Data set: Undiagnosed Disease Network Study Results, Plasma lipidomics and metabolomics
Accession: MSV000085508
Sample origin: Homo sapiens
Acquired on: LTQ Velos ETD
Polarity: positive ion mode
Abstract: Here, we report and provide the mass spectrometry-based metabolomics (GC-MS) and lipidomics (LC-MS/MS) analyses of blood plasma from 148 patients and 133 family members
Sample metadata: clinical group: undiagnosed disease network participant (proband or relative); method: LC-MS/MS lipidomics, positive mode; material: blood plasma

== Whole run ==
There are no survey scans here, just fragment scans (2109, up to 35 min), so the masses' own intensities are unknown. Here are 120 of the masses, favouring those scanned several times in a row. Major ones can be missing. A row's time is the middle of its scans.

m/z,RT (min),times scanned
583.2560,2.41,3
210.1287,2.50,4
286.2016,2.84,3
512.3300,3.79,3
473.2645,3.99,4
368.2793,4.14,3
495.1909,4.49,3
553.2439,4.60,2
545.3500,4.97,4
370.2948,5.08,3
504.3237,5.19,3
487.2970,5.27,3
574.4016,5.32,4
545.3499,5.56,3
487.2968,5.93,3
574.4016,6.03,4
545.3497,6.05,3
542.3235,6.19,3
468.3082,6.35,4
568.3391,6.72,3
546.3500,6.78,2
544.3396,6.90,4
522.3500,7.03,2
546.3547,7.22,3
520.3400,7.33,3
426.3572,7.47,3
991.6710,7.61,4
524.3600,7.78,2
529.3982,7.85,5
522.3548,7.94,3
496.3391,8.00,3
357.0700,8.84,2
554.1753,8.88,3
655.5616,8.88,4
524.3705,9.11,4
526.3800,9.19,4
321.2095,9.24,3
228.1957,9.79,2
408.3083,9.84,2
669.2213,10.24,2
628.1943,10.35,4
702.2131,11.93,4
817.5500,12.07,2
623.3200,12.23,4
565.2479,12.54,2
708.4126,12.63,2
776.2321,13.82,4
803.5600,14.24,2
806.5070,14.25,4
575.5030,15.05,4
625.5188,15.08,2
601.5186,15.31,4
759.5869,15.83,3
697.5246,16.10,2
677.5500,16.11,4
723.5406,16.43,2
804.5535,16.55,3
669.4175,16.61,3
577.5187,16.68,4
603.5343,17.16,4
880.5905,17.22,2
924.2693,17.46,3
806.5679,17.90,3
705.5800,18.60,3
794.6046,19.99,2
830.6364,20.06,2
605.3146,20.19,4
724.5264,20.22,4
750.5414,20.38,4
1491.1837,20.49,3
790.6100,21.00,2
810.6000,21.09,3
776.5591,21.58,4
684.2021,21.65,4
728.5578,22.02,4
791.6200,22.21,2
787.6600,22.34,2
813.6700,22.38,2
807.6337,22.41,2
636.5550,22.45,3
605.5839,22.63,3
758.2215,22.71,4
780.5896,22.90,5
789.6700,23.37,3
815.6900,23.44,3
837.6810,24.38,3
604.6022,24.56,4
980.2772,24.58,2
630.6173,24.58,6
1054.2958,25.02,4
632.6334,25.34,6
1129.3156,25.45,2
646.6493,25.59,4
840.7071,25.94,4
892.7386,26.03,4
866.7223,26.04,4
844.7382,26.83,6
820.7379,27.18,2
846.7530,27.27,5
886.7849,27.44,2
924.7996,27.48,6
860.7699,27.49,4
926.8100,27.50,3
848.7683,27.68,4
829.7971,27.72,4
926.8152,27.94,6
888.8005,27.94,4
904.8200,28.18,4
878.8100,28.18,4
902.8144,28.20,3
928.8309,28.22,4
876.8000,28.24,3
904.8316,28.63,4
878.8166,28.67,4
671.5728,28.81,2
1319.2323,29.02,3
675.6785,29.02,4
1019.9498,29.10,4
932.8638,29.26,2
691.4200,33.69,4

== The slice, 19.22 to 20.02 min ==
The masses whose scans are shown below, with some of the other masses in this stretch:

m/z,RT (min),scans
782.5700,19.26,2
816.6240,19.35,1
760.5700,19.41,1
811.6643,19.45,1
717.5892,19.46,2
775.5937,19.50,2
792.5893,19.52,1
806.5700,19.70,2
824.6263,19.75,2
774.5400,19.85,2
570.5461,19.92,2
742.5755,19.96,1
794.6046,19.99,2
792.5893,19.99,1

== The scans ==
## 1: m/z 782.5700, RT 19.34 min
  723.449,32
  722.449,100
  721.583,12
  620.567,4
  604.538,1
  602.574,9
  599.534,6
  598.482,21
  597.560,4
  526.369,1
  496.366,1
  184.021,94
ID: Tentative composition C44H81NO8P+. This scan alone may not settle the call. Some main peaks are unassigned, so the spectrum may be mixed.

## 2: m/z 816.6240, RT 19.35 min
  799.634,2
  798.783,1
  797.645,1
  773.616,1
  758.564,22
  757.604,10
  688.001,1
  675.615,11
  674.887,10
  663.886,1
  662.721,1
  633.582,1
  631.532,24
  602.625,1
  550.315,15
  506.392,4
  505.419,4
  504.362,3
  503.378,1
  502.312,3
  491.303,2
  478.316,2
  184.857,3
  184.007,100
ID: Tentative composition C44H87N3O8P+. Another ion of the same compound would help confirm this. Estimated probability 0.52.

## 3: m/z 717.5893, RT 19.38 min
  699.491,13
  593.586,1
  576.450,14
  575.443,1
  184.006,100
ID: Tentative composition C40H82N2O6P+. This scan alone may not settle the call.

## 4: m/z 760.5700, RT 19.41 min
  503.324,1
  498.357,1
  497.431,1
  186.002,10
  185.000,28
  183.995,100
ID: Tentative composition C45H78NO8+. This scan alone may not settle the call. Some main peaks are unassigned, so the spectrum may be mixed.

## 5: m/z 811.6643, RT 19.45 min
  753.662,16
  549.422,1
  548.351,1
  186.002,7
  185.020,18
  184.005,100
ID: Tentative composition C47H92N2O6P+. This scan alone may not settle the call.

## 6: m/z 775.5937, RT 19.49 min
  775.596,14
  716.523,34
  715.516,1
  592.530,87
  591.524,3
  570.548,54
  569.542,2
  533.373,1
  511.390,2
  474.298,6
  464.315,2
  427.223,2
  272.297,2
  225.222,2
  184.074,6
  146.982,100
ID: Mass differences fit C3H9N to 716.523. Tentative composition C42H84N2O8P+. This scan alone may not settle the call. Estimated probability 0.78.

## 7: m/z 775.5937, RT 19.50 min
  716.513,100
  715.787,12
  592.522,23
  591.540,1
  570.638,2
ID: Tentative composition C42H84N2O8P+. This scan alone may not settle the call.

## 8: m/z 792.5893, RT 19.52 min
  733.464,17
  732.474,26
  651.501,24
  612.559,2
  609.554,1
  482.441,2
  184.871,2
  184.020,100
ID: Tentative composition C46H83NO7P+. This scan alone may not settle the call. Some main peaks are unassigned, so the spectrum may be mixed.

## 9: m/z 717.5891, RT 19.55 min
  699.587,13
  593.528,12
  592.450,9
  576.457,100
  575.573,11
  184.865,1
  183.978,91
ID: Tentative composition C40H82N2O6P+. This scan alone may not settle the call.

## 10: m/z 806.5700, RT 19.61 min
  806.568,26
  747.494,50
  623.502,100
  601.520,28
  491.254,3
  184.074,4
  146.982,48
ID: Probably PC 36:3, C44H82NO8P, as [M+Na]+. Estimated probability 0.83.

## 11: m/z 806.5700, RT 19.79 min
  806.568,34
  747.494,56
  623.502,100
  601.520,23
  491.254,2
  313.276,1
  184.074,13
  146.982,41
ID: Probably PC 36:3, C44H82NO8P, as [M+Na]+. Estimated probability 0.84.

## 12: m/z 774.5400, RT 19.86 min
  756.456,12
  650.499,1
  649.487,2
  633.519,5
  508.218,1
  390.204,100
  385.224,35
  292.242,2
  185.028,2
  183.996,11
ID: The ion is C45H77NO7P+. Estimated probability 0.97. Likely class: Glycerophospholipids. This scan alone may not settle the call.

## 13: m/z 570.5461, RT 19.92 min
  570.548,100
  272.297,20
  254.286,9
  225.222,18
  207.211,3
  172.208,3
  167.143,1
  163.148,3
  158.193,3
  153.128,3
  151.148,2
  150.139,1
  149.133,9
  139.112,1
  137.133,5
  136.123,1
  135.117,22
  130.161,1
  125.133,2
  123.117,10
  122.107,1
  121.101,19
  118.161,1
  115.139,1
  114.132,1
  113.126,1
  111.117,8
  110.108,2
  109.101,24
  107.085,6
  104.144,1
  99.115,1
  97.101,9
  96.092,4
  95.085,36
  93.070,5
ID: Tentative composition C35H72NO4+. This scan alone may not settle the call. Estimated probability 0.69.

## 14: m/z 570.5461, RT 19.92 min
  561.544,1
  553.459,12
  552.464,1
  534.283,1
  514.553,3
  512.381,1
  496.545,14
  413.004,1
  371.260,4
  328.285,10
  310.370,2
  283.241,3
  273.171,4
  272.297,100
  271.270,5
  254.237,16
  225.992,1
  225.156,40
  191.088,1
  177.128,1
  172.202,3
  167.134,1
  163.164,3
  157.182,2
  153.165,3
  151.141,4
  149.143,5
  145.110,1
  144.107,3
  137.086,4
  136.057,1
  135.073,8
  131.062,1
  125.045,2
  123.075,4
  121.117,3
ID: Mass differences fit C2H2O3 to 496.545. Tentative composition C35H72NO4+. This scan alone may not settle the call.

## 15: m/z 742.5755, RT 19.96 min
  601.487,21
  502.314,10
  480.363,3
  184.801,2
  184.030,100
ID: Tentative composition C42H81NO7P+. This scan alone may not settle the call.

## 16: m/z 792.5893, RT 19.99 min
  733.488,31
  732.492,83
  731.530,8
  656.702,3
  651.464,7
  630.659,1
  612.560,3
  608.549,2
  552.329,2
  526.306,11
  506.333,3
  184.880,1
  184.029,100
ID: Tentative composition C46H83NO7P+. This scan alone may not settle the call. Some main peaks are unassigned, so the spectrum may be mixed.

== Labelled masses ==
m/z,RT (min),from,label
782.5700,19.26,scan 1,tentatively C44H81NO8P+ (the spectrum may be mixed)
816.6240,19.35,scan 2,tentatively C44H87N3O8P+
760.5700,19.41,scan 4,tentatively C45H78NO8+ (the spectrum may be mixed)
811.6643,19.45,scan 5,tentatively C47H92N2O6P+
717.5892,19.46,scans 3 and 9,tentatively C40H82N2O6P+
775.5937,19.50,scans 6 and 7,tentatively C42H84N2O8P+
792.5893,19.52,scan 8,tentatively C46H83NO7P+ (the spectrum may be mixed)
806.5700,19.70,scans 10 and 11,"likely PC 36:3, C44H82NO8P [M+Na]+"
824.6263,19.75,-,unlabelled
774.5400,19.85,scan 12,probably C45H77NO7P+
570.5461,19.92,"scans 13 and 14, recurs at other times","tentatively C35H72NO4+ (perhaps background, or a peak's tail)"
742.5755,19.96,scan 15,tentatively C42H81NO7P+
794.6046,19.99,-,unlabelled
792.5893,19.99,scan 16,tentatively C46H83NO7P+ (the spectrum may be mixed)